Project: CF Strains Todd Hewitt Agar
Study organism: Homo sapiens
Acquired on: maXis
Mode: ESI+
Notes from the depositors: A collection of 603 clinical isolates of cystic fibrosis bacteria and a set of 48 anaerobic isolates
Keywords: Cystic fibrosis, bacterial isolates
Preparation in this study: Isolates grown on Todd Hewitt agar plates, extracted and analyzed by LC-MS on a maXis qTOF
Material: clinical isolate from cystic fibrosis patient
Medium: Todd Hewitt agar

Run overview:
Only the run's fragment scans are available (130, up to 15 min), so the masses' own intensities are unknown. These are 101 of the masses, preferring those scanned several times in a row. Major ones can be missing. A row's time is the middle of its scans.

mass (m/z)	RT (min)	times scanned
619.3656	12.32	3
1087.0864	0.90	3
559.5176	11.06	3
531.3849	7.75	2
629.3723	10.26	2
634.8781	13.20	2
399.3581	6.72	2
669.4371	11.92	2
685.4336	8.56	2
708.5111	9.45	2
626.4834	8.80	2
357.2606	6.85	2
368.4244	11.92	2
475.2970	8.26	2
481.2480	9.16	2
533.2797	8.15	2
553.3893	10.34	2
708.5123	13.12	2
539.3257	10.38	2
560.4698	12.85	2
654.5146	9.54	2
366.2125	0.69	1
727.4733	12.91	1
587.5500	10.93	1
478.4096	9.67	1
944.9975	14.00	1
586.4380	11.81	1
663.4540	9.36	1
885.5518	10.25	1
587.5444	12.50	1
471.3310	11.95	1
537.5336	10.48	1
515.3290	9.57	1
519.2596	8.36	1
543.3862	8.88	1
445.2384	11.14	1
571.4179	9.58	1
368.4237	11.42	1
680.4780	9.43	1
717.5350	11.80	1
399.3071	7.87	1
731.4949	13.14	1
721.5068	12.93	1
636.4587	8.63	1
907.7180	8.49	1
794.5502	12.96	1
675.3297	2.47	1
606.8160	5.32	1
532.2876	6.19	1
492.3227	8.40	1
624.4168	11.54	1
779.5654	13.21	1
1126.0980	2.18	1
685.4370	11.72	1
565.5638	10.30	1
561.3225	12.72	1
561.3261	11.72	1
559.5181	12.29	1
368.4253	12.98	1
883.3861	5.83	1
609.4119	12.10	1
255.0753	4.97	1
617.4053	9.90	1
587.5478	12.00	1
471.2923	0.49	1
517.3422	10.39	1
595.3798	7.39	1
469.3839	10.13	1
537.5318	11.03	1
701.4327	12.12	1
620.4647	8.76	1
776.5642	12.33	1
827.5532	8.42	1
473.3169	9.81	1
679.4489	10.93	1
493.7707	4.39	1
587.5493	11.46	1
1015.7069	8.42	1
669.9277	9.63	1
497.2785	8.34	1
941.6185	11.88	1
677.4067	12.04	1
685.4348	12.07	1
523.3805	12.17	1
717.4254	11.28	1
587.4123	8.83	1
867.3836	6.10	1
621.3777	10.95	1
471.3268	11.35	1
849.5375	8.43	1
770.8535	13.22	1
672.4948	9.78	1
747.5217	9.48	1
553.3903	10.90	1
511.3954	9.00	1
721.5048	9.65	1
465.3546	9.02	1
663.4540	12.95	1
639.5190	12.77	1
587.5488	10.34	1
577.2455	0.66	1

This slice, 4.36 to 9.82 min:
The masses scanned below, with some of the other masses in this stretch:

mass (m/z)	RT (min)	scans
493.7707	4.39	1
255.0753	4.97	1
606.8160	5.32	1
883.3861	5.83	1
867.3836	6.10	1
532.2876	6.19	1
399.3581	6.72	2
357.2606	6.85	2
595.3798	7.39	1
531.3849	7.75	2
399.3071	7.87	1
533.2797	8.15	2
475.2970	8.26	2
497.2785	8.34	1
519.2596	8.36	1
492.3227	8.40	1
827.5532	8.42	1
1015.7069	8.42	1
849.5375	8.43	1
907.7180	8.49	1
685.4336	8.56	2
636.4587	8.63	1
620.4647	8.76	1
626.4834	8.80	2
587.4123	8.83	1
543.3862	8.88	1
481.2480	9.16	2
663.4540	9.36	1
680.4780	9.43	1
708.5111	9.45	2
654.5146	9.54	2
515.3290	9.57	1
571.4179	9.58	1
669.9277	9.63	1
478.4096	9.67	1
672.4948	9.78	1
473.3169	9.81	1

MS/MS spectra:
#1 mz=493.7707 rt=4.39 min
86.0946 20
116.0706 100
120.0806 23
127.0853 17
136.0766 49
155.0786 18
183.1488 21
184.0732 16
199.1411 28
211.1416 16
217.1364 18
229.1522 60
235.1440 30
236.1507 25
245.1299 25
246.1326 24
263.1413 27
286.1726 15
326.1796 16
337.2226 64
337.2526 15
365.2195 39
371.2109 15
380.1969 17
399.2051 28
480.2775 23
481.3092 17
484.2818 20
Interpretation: Fragments with one fitting formula: 120.0806 C8H10N+, 116.0706 C5H10NO2+. Possible markers: 120.0806 (phenylalanine immonium).

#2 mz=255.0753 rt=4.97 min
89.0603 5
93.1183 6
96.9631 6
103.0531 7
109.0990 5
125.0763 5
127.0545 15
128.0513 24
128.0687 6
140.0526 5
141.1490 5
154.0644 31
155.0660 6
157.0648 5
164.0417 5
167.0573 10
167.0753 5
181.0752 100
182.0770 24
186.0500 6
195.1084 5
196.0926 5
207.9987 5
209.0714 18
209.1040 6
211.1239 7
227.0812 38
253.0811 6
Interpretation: Ion C14H11N2O3+, likely [M+H]+ of C14H10N2O3; structure open. (p = 0.91).
Ranked candidates for C14H10N2O3 [M+H]+:
  O=C(O)C(=O)Cc1nccc2c1[nH]c1ccccc12 (in silico) 11%
  not listed 89%

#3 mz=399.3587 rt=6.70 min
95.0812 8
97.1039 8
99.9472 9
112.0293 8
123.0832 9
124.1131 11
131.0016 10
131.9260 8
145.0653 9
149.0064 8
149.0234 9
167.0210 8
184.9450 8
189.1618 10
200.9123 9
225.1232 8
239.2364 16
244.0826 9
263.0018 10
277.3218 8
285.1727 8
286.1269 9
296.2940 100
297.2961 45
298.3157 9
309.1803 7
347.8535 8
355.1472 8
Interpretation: Ion C23H47N2O3+, likely [M+H]+ of C23H46N2O3; structure open. (p = 0.86).
Ranked candidates for C23H46N2O3 [M+H]+:
  pendecamaine, CCCCCCCCCCCCCCCC(=O)NCCC[N+](C)(C)CC(=O)[O-] 47%
  not listed 53%

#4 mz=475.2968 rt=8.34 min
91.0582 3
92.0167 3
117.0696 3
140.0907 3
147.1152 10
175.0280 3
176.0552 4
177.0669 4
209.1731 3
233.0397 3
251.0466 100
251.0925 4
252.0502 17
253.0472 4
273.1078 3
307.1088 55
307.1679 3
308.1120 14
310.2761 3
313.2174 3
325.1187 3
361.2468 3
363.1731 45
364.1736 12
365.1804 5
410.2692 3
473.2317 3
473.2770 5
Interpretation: [M+H]+ of C28H43O4P; best candidate, uncertain: bis(2,4-ditert-butylphenyl) hydrogen phosphate, CC(C)(C)c1ccc(OP(=O)(O)Oc2ccc(C(C)(C)C)cc2C(C)(C)C)c(C(C)(C)C)c1. (p = 0.67).
Ranked candidates for C28H43O4P [M+H]+:
  bis(2,4-ditert-butylphenyl) hydrogen phosphate, CC(C)(C)c1ccc(OP(=O)(O)Oc2ccc(C(C)(C)C)cc2C(C)(C)C)c(C(C)(C)C)c1 67%
  not listed 33%

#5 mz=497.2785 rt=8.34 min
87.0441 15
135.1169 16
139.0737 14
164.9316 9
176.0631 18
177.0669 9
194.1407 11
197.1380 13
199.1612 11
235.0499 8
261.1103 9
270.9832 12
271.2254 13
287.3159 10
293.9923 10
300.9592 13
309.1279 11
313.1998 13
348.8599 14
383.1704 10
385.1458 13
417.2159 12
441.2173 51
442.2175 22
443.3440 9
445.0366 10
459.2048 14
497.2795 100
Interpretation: Appears at about the same time as scan 4, and together they fit one molecule, C28H43O4P, as [M+H]+ there and [M+Na]+ here. The ion is then C28H43NaO4P+.

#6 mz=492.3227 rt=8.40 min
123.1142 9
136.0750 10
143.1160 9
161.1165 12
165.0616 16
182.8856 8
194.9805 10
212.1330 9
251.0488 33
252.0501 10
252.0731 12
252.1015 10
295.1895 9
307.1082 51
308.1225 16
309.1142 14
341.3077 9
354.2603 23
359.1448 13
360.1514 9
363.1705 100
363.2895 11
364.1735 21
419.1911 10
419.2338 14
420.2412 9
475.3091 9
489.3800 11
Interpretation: Tentative composition C28H47NO4P+. This ion alone may not settle the call.

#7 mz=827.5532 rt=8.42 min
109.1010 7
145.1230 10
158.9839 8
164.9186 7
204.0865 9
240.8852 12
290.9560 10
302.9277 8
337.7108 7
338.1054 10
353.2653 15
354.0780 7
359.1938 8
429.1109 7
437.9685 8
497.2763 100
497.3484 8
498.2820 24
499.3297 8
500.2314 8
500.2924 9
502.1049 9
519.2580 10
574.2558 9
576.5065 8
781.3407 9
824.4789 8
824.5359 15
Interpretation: Fragments with one fitting formula: 145.1230 C8H17O2+, 109.1010 C8H13+.

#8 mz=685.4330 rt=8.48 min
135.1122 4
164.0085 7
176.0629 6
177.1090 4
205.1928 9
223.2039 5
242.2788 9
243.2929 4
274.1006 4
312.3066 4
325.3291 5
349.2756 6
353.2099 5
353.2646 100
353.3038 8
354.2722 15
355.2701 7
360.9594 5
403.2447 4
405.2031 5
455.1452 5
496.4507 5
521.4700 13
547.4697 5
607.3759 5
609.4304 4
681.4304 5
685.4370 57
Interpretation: Tentative composition C42H63NaO4P+. This ion alone may not settle the call.

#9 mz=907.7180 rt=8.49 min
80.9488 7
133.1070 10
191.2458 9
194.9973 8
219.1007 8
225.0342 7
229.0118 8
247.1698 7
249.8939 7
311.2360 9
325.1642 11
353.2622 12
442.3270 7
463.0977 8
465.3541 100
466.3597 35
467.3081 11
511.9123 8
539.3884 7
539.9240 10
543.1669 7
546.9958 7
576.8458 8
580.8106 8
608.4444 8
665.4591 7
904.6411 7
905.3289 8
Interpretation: Tentative composition C61H95O5+. (p = 0.58)

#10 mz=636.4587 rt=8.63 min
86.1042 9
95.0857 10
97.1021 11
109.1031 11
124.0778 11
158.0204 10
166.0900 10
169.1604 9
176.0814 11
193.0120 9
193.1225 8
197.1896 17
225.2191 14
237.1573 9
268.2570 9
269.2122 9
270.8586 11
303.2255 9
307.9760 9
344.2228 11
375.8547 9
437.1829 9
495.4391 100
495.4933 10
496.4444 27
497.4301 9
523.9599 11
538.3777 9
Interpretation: phosphatidylethanolamine; PE 28:0; C33H66NO8P; [M+H]+.

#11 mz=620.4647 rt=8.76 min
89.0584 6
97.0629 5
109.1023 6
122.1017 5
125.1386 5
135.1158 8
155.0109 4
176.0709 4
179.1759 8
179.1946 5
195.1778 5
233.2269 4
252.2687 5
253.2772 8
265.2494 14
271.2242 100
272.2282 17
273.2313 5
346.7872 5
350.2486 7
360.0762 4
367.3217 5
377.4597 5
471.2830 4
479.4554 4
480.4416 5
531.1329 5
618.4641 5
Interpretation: Tentative composition C33H67NO7P+. (p = 0.84)

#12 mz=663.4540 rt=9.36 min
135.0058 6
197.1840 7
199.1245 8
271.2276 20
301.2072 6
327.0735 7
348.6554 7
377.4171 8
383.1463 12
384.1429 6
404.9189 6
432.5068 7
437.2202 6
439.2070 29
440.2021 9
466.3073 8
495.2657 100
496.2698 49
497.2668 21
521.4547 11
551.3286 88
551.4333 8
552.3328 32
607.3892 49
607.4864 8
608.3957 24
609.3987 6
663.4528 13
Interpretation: Formula C42H63O4P, ion [M+H]+. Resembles Tris(2,4-di-tert-butylphenyl)phosphate (CC(C)(C)c1ccc(OP(=O)(Oc2ccc(C(C)(C)C)cc2C(C)(C)C)Oc2ccc(C(C)(C)C)cc2C(C)(C)C)c(C(C)(C)C)c1) but not peak for peak; possibly an isomer.

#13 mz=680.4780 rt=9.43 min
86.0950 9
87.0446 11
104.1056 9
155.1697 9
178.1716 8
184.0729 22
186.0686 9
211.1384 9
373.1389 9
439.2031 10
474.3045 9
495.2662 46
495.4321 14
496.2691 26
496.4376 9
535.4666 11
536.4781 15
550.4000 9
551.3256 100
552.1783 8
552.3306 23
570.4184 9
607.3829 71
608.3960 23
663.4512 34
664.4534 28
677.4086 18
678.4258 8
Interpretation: Comes out with scan 12, and together they fit one molecule, C42H63O4P, as [M+H]+ there and [M+NH4]+ here. So this ion is probably C42H67NO4P+.

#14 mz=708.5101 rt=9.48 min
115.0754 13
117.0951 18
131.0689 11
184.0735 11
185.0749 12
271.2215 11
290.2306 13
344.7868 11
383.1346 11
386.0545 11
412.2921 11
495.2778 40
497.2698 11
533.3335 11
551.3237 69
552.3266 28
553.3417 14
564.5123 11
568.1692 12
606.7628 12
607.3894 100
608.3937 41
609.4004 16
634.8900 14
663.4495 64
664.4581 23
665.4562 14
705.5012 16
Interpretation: Neutral losses: C2H7N to 663.4495.

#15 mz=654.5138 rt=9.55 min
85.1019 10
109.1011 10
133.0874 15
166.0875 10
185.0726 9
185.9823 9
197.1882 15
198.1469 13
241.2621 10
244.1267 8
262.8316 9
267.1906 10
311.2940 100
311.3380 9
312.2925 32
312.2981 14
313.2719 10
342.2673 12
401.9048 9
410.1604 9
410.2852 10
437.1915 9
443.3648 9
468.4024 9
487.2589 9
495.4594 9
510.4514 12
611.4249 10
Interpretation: Tentatively CCCCCCCCCCCCCCCCCC(=O)OCCOCCOCCOCCOCCOCCOCCOCCO or a related isomer (C34H68O10, [M+NH4]+). (p = 0.57)

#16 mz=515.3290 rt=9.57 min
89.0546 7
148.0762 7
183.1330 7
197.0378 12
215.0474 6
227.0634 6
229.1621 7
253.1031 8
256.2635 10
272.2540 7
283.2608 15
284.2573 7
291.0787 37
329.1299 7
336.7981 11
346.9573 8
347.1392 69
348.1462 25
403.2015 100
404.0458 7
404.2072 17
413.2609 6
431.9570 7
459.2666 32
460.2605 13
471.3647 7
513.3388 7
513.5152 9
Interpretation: Ion C31H48O4P+, likely [M+H]+ of C31H47O4P; structure open. (p = 0.83).
Ranked candidates for C31H47O4P [M+H]+:
  CC(=O)CP(=O)(Oc1ccc(C(C)(C)C)cc1C(C)(C)C)Oc1ccc(C(C)(C)C)cc1C(C)(C)C (in silico) 6%
  CC(C)(C)c1cc2c(c(C(C)(C)C)c1)OP(=O)(O)Oc1c(cc(C(C)(C)C)cc1C(C)(C)C)CCC2 6%
  not listed 88%

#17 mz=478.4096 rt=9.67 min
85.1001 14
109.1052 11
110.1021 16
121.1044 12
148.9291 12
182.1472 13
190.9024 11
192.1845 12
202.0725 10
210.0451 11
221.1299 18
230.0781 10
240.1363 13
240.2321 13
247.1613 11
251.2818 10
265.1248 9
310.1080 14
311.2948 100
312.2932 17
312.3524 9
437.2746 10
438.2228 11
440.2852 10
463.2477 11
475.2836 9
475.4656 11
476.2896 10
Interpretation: Tentative composition C26H56NO6+. Much of the strong signal is not assigned to this ion.

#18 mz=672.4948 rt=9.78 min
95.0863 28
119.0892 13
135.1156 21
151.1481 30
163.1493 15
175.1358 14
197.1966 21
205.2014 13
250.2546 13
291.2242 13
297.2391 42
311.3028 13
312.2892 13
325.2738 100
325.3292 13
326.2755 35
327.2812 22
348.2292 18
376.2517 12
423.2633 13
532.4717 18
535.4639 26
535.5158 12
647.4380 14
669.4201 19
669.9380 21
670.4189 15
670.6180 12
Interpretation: Fragments with one fitting formula: 151.1481 C11H19+, 95.0863 C7H11+.

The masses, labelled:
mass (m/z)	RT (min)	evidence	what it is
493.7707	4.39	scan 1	unknown
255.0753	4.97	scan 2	probably C14H10N2O3 [M+H]+
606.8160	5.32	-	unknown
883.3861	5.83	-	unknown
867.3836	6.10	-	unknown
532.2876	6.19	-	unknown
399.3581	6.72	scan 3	probably C23H46N2O3 [M+H]+
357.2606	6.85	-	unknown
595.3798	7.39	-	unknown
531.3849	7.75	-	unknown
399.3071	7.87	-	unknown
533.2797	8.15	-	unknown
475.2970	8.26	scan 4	tentatively bis(2,4-ditert-butylphenyl) hydrogen phosphate, C28H43O4P [M+H]+, usually a lab contaminant
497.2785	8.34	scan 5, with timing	probably [M+Na]+ of the molecule that gives 475.2970 (C28H43O4P), usually a lab contaminant
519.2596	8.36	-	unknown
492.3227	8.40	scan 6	tentatively C28H47NO4P+
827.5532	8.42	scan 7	unknown
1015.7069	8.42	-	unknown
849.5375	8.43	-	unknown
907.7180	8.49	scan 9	tentatively C61H95O5+
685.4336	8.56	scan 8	tentatively C42H63NaO4P+
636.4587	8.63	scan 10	PE 28:0, C33H66NO8P [M+H]+
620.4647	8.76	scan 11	tentatively C33H67NO7P+
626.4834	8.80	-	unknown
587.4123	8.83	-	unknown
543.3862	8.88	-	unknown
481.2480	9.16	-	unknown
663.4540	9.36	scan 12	tentatively Tris(2,4-di-tert-butylphenyl)phosphate or an isomer, C42H63O4P [M+H]+, usually a lab contaminant
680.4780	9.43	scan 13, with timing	probably [M+NH4]+ of the molecule that gives 663.4540 (tentatively Tris(2,4-di-tert-butylphenyl)phosphate or an isomer), usually a lab contaminant
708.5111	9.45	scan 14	unknown
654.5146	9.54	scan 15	tentatively CCCCCCCCCCCCCCCCCC(=O)OCCOCCOCCOCCOCCOCCOCCOCCO or an isomer, C34H68O10 [M+NH4]+, usually a lab contaminant
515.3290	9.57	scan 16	probably C31H47O4P [M+H]+
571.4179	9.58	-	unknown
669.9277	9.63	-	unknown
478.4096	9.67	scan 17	tentatively C26H56NO6+ (the spectrum may be mixed)
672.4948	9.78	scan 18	unknown
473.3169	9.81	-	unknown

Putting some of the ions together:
- At 8.26 min, 2 masses probably come from one molecule, tentatively bis(2,4-ditert-butylphenyl) hydrogen phosphate (C28H43O4P), usually a lab contaminant: 475.2970 [M+H]+ and 497.2785 [M+Na]+.
- At 9.36 min, 2 masses probably come from one molecule, tentatively Tris(2,4-di-tert-butylphenyl)phosphate or an isomer (C42H63O4P), usually a lab contaminant: 663.4540 [M+H]+ and 680.4780 [M+NH4]+.